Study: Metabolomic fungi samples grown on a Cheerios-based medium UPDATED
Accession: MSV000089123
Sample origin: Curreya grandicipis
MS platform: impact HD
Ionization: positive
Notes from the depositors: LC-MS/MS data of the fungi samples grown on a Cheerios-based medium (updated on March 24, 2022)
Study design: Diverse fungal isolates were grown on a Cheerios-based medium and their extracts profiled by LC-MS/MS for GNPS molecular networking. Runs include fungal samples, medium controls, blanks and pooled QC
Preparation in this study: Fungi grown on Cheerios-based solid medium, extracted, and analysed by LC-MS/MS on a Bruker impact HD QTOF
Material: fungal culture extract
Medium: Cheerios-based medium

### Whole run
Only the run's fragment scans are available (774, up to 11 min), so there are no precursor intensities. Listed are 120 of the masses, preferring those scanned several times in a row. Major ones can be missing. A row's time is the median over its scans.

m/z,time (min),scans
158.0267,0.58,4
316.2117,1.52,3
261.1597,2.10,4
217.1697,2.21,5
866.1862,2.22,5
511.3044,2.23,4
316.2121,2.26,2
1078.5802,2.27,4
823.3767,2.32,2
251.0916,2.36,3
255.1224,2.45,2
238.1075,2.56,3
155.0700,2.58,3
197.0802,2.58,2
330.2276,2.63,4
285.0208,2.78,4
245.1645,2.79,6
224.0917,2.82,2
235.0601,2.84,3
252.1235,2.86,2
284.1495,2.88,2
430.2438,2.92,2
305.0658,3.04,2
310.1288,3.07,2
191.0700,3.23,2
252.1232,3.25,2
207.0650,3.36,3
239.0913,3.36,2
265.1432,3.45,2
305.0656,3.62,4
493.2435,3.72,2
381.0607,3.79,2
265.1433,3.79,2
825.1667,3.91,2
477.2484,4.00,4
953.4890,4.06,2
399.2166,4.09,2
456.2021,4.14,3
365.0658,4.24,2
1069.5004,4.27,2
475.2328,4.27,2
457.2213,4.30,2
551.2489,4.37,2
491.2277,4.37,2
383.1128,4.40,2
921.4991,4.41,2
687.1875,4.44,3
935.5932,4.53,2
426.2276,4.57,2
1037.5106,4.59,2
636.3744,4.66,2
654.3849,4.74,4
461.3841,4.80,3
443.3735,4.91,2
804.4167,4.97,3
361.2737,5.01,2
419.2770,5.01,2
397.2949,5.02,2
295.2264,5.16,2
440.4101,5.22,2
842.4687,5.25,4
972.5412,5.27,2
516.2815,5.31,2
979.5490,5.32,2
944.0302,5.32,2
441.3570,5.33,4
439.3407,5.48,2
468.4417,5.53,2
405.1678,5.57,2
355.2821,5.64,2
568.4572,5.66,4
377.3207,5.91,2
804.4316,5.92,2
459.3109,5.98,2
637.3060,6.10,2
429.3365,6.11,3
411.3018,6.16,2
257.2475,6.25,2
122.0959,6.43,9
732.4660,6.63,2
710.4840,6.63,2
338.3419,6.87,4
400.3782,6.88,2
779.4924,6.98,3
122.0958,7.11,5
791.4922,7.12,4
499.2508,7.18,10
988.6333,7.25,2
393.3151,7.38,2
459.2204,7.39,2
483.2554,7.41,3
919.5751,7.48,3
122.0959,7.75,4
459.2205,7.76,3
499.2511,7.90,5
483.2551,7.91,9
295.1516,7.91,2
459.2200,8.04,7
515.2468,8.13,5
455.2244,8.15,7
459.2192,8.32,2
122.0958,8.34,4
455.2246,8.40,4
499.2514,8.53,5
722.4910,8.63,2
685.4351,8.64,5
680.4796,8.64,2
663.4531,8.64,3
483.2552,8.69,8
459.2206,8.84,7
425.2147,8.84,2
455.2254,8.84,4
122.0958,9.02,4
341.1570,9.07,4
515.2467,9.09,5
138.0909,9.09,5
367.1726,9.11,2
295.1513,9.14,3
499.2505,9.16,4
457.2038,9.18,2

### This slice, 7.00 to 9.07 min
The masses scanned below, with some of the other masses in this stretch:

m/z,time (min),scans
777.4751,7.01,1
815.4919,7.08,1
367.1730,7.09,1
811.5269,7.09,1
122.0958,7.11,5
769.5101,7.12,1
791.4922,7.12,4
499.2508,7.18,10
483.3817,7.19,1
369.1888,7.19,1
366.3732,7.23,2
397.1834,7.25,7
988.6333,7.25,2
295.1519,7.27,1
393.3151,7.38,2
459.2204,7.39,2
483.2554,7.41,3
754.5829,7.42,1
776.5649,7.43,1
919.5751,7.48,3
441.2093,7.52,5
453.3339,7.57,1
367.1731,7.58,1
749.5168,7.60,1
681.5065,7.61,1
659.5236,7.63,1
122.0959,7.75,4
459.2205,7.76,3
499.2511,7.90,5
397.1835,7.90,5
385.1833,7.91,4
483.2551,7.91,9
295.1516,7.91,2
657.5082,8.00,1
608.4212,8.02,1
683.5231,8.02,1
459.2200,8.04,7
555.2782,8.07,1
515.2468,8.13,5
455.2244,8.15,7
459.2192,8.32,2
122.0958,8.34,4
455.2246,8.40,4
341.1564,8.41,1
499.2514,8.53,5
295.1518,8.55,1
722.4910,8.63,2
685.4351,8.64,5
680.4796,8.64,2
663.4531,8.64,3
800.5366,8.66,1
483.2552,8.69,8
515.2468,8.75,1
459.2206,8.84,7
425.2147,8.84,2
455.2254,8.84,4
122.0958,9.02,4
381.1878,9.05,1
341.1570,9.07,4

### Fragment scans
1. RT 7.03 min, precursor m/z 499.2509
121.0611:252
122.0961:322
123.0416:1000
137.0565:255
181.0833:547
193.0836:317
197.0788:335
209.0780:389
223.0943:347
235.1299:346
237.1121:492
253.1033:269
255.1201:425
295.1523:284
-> Fragments with one fitting formula: 122.0961 C8H12N+.

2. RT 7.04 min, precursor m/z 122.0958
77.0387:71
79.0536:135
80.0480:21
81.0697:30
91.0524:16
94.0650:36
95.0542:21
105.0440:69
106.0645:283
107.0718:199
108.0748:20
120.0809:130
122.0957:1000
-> Neutral losses: C2H4 to 94.0650, C2H7N to 77.0387. Fragments: 106.0645 C7H8N+, 79.0536 C6H7+, 77.0387 C6H5+. Likely formula C8H11N ([M+H]+, ion C8H12N+). Confidence 0.89.
Structure candidates for C8H11N [M+H]+, most likely first:
  2,4,6-Trimethylpyridine, Cc1cc(C)nc(C)c1 (0.21)
  3,5-Xylidine, Cc1cc(C)cc(N)c1 (0.04)
  2,3-Xylidine, Cc1cccc(N)c1C (0.03)
  2,4-Dimethylaniline, Cc1ccc(N)c(C)c1 (0.03)
  other (0.69)

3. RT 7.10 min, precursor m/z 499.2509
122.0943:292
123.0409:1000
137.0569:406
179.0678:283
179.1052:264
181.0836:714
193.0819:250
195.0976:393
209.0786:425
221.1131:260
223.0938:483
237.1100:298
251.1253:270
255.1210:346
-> Unassigned.

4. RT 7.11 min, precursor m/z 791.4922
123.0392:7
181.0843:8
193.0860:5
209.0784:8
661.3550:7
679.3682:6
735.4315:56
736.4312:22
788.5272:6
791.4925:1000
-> Best ion formula, uncertain: C42H72NaO12+. This scan alone may not settle the call.

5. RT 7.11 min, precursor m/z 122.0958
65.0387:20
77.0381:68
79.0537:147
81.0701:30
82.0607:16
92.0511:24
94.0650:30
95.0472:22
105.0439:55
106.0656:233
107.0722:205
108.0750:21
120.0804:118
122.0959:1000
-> Neutral losses: C2H4 to 94.0650, C2H7N to 77.0381. Assigned ions: 106.0656 C7H8N+, 94.0650 C6H8N+, 79.0537 C6H7+, 77.0381 C6H5+. Likely formula C8H11N ([M+H]+, ion C8H12N+). Confidence 0.89.
Structure candidates for C8H11N [M+H]+, most likely first:
  2,4,6-Trimethylpyridine, Cc1cc(C)nc(C)c1 (0.21)
  3,5-Xylidine, Cc1cc(C)cc(N)c1 (0.04)
  2,3-Xylidine, Cc1cccc(N)c1C (0.03)
  2,4-Dimethylaniline, Cc1ccc(N)c(C)c1 (0.03)
  other (0.69)

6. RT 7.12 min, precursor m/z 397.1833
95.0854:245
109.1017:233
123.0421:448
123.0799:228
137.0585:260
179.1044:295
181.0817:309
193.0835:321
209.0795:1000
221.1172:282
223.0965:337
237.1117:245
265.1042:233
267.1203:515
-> Likely formula C18H30O8 ([M+Na]+, ion C18H30NaO8+). This scan alone may not settle the call. Confidence 0.84.

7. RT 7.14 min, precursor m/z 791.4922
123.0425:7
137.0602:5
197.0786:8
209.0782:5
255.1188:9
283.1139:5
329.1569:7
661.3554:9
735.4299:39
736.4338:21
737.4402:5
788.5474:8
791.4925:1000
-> Best ion formula, uncertain: C42H72NaO12+. This scan alone may not settle the call. Confidence 0.72.

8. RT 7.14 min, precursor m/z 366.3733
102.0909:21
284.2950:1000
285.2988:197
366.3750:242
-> Tentatively N-cyclohexyloctadecanamide, CCCCCCCCCCCCCCCCCC(=O)NC1CCCCC1 or a related isomer (C24H47NO, [M+H]+). Confidence 0.66.

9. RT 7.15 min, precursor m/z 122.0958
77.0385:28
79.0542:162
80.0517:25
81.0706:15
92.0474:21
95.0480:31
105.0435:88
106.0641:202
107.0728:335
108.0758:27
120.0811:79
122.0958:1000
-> Peaks explained: 106.0641 C7H8N+, 79.0542 C6H7+. Likely formula C8H11N ([M+H]+, ion C8H12N+). Confidence 0.89.
Structure candidates for C8H11N [M+H]+, most likely first:
  2,4,6-Trimethylpyridine, Cc1cc(C)nc(C)c1 (0.21)
  3,5-Xylidine, Cc1cc(C)cc(N)c1 (0.04)
  2,3-Xylidine, Cc1cccc(N)c1C (0.03)
  2,4-Dimethylaniline, Cc1ccc(N)c(C)c1 (0.03)
  other (0.69)

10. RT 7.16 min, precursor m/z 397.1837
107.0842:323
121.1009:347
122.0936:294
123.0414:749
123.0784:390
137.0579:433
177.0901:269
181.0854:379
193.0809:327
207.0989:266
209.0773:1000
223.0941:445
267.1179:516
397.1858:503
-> Fragments with one fitting formula: 121.1009 C9H13+.

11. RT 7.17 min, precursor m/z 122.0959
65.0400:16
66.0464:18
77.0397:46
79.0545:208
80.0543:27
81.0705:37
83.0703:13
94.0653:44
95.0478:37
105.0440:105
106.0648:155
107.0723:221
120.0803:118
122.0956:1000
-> Assigned product ions: 106.0648 C7H8N+, 94.0653 C6H8N+, 81.0705 C6H9+, 79.0545 C6H7+. The ion is C8H12N+. Confidence 0.92.

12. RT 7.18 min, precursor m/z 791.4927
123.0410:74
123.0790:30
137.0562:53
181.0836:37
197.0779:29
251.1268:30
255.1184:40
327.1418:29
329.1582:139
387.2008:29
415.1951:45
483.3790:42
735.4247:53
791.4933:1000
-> Best ion formula, uncertain: C42H72NaO12+. This scan alone may not settle the call. Confidence 0.74.

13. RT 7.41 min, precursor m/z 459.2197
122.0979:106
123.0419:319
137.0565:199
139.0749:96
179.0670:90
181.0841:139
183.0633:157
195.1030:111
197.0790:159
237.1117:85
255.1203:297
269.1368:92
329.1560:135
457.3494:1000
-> Probably not a sample metabolite as such: magnesium adduct ion, MgC16H38N3O8Cl+. Confidence 0.85.

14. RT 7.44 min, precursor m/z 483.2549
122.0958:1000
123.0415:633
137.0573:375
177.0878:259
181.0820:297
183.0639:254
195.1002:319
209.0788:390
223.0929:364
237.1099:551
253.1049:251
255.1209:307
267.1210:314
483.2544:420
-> Best ion formula, uncertain: C23H40NaO9+. This scan alone may not settle the call. Confidence 0.55.

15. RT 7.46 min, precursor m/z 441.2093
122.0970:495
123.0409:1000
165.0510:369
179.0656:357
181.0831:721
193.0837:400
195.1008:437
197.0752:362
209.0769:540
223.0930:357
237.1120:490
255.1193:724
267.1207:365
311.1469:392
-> Likely formula C20H34O9 ([M+Na]+, ion C20H34NaO9+). This scan alone may not settle the call. Confidence 0.81.

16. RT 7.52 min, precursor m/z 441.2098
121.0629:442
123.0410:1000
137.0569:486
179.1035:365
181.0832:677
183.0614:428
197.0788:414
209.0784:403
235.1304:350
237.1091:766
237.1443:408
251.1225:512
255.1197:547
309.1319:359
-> Likely formula C20H34O9 ([M+Na]+, ion C20H34NaO9+). This scan alone may not settle the call. Confidence 0.81.

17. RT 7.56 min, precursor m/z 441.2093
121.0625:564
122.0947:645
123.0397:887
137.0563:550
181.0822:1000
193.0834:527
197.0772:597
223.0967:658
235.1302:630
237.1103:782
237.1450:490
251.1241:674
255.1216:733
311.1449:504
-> Likely formula C20H34O9 ([M+Na]+, ion C20H34NaO9+). This scan alone may not settle the call. Confidence 0.81.

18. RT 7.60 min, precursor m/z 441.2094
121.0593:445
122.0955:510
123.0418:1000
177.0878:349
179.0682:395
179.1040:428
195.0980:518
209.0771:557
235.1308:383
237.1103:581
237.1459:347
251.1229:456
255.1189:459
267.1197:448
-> Likely formula C20H34O9 ([M+Na]+, ion C20H34NaO9+). This scan alone may not settle the call. Confidence 0.81.

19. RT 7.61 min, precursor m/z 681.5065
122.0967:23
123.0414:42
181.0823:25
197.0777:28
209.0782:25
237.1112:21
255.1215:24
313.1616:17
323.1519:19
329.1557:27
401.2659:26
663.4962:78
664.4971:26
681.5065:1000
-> Assigned product ions: 663.4962 C41H68NaO5+, 255.1215 C13H19O5+, 237.1112 C13H17O4+, 209.0782 C9H14NaO4+, 197.0777 C8H14NaO4+, 181.0823 C8H14NaO3+. Best ion formula, uncertain: C41H70NaO6+. Confidence 0.57.

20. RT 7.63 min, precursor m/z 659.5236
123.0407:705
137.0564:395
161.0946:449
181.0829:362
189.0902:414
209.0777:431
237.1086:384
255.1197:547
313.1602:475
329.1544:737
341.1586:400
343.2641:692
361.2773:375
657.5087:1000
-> No annotation.

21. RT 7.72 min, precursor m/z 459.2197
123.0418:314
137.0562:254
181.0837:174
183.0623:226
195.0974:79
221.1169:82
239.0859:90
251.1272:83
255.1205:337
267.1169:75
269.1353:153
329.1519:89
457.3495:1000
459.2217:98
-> Probably not a sample metabolite as such: magnesium adduct ion, MgC16H38N3O8Cl+. Confidence 0.85.

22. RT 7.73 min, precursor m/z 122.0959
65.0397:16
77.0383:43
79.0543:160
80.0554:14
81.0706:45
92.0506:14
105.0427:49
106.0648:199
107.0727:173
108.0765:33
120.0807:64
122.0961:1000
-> The ion is C8H12N+. Confidence 0.92.

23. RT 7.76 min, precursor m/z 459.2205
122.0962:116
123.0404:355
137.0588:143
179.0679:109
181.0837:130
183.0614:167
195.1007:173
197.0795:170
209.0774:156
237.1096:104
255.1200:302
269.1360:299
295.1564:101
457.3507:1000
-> Probably not a sample metabolite as such: magnesium adduct ion, MgC16H38N3O8Cl+. Confidence 0.85.

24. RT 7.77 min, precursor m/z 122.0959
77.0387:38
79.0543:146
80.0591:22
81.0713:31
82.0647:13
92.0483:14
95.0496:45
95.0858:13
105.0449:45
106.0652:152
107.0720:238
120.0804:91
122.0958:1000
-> Assigned product ions: 106.0652 C7H8N+, 79.0543 C6H7+. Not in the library, but it fragments like 3,5-Dimethylpyridine (Cc1cncc(C)c1) offset by +14.0157 = +CH2. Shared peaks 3, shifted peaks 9. That gives C8H11N ([M+H]+). Probably one more CH2 (methylated form or homolog); the site is not known. The scaffold is a hypothesis.

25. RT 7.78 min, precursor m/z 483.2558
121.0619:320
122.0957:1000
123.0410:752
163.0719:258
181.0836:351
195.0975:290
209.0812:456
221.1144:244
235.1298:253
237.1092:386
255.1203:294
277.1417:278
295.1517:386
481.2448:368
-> Best ion formula, uncertain: C23H40NaO9+. This scan alone may not settle the call. Confidence 0.72.

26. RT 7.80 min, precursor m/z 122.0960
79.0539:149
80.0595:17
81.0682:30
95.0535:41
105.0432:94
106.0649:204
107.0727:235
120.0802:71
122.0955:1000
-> Assigned product ions: 106.0649 C7H8N+, 79.0539 C6H7+. The ion is C8H12N+. Confidence 0.92.

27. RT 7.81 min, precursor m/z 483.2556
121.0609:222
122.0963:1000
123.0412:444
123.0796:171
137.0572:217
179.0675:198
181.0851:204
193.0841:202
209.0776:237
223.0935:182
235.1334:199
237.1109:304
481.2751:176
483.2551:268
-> Best ion formula, uncertain: C23H40NaO9+. This scan alone may not settle the call. Confidence 0.72.

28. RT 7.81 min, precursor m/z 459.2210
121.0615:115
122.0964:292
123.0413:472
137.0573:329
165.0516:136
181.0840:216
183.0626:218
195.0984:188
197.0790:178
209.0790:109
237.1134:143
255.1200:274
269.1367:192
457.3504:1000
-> Probably not a sample metabolite as such: magnesium adduct ion, MgC16H38N3O8Cl+. Confidence 0.85.

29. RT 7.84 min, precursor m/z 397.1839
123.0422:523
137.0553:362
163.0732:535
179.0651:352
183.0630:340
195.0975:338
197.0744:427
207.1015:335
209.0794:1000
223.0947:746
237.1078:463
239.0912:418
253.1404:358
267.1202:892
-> Likely formula C18H30O8 ([M+Na]+, ion C18H30NaO8+). This scan alone may not settle the call. Confidence 0.83.

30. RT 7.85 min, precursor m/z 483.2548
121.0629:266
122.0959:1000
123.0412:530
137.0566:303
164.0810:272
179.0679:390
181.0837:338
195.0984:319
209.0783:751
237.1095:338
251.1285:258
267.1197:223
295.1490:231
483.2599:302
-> Best ion formula, uncertain: C23H40NaO9+. This scan alone may not settle the call. Confidence 0.70.

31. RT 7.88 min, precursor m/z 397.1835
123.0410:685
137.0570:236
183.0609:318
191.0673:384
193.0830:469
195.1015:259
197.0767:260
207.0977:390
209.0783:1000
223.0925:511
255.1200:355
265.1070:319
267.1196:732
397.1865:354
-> Likely formula C18H30O8 ([M+Na]+, ion C18H30NaO8+). This scan alone may not settle the call. Confidence 0.84.

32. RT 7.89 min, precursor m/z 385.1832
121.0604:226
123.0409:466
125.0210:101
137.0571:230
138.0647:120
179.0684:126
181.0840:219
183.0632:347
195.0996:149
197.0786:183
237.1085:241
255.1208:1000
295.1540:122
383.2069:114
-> Assigned ions: 295.1540 C16H23O5+, 237.1085 C11H18NaO4+, 197.0786 C8H14NaO4+, 183.0632 C7H12NaO4+, 137.0571 C6H10NaO2+, 125.0210 C4H6NaO3+. Best ion formula, uncertain: C17H30NaO8+.

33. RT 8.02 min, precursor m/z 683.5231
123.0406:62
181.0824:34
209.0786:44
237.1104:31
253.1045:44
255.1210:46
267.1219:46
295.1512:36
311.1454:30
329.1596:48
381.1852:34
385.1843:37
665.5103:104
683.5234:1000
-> Neutral losses: H2O to 665.5103.

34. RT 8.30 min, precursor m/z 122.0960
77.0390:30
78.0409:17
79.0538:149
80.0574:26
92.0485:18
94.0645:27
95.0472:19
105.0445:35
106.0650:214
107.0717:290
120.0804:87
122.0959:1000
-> Peaks explained: 106.0650 C7H8N+, 79.0538 C6H7+. Likely formula C8H11N ([M+H]+, ion C8H12N+). Confidence 1.00. Class: Pyridines and derivatives.
Structure candidates for C8H11N [M+H]+, most likely first:
  2,4,6-Trimethylpyridine, Cc1cc(C)nc(C)c1 (0.38)
  2,3,6-trimethylpyridine, Cc1ccc(C)c(C)n1 (0.04)
  other (0.58)

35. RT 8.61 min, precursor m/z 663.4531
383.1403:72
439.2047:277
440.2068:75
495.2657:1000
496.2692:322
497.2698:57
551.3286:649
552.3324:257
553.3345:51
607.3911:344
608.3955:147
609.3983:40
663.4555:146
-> Assigned product ions: 607.3911 C38H56O4P+, 551.3286 C34H48O4P+, 495.2657 C30H40O4P+, 383.1403 C22H24O4P+. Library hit: Tris(2,4-di-tert-butylphenyl)phosphate; C42H63O4P; [M+H]+; CC(C)(C)c1ccc(OP(=O)(Oc2ccc(C(C)(C)C)cc2C(C)(C)C)Oc2ccc(C(C)(C)C)cc2C(C)(C)C)c(C(C)(C)C)c1.

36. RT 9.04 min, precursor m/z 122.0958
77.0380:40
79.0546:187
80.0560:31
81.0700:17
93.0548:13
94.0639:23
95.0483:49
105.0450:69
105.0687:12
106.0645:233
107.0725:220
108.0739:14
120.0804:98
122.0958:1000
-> Assigned product ions: 106.0645 C7H8N+, 79.0546 C6H7+, 77.0380 C6H5+. The ion is C8H12N+. Confidence 0.92.

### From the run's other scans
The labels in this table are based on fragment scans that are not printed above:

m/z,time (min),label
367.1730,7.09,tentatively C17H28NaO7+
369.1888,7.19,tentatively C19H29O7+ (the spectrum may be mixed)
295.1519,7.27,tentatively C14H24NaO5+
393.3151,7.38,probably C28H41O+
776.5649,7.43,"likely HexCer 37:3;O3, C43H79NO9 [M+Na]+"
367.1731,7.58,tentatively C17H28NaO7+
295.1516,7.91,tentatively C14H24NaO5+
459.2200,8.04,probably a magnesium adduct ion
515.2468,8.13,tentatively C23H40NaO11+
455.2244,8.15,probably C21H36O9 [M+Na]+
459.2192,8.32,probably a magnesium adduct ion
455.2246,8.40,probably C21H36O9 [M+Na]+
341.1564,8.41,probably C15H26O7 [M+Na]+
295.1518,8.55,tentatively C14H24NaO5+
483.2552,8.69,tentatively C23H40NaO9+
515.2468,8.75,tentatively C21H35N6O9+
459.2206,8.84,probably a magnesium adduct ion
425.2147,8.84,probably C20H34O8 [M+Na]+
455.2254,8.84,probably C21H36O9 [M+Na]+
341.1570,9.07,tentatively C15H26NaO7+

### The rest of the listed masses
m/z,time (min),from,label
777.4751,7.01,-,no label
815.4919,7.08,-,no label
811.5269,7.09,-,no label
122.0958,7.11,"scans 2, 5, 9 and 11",probably C8H11N [M+H]+
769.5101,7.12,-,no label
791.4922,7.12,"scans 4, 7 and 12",tentatively C42H72NaO12+
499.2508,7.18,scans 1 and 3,no label
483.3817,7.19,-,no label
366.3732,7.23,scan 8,"tentatively N-cyclohexyloctadecanamide or an isomer, C24H47NO [M+H]+, usually a lab contaminant"
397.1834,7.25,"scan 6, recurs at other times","probably C18H30O8 [M+Na]+ (perhaps background, or a peak's tail)"
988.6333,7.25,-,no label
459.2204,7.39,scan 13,probably a magnesium adduct ion
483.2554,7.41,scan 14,tentatively C23H40NaO9+
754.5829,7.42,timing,probably [M+H]+ of the molecule that gives 776.5649 (likely HexCer 37:3;O3)
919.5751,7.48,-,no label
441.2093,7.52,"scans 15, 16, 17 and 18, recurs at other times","probably C20H34O9 [M+Na]+ (perhaps background, or a peak's tail)"
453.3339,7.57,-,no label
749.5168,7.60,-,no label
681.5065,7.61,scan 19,tentatively C41H70NaO6+
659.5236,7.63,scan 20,no label
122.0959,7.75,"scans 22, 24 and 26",probably C8H11N [M+H]+
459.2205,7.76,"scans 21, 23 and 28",probably a magnesium adduct ion
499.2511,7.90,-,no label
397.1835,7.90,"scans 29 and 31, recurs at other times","probably C18H30O8 [M+Na]+ (perhaps background, or a peak's tail)"
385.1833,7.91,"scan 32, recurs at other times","tentatively C17H30NaO8+ (perhaps background, or a peak's tail)"
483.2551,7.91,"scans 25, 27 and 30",tentatively C23H40NaO9+
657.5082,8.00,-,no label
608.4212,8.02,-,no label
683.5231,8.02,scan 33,no label
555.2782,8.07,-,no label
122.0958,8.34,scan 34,probably C8H11N [M+H]+
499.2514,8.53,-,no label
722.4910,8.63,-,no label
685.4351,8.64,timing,"probably [M+Na]+ of the molecule that gives 663.4531 (putatively Tris(2,4-di-tert-butylphenyl)phosphate), usually a lab contaminant"
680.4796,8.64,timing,"probably [M+NH4]+ of the molecule that gives 663.4531 (putatively Tris(2,4-di-tert-butylphenyl)phosphate), usually a lab contaminant"
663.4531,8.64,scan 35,"putatively Tris(2,4-di-tert-butylphenyl)phosphate, C42H63O4P [M+H]+, usually a lab contaminant"
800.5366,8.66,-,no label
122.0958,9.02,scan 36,C8H12N+
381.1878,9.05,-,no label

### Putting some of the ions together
- At 7.43 min, 2 masses probably come from one molecule, likely HexCer 37:3;O3 (C43H79NO9): 776.5649 [M+Na]+ and 754.5829 [M+H]+.
- At 8.64 min, 3 masses probably come from one molecule, putatively Tris(2,4-di-tert-butylphenyl)phosphate (C42H63O4P), usually a lab contaminant: 663.4531 [M+H]+, 685.4351 [M+Na]+ and 680.4796 [M+NH4]+.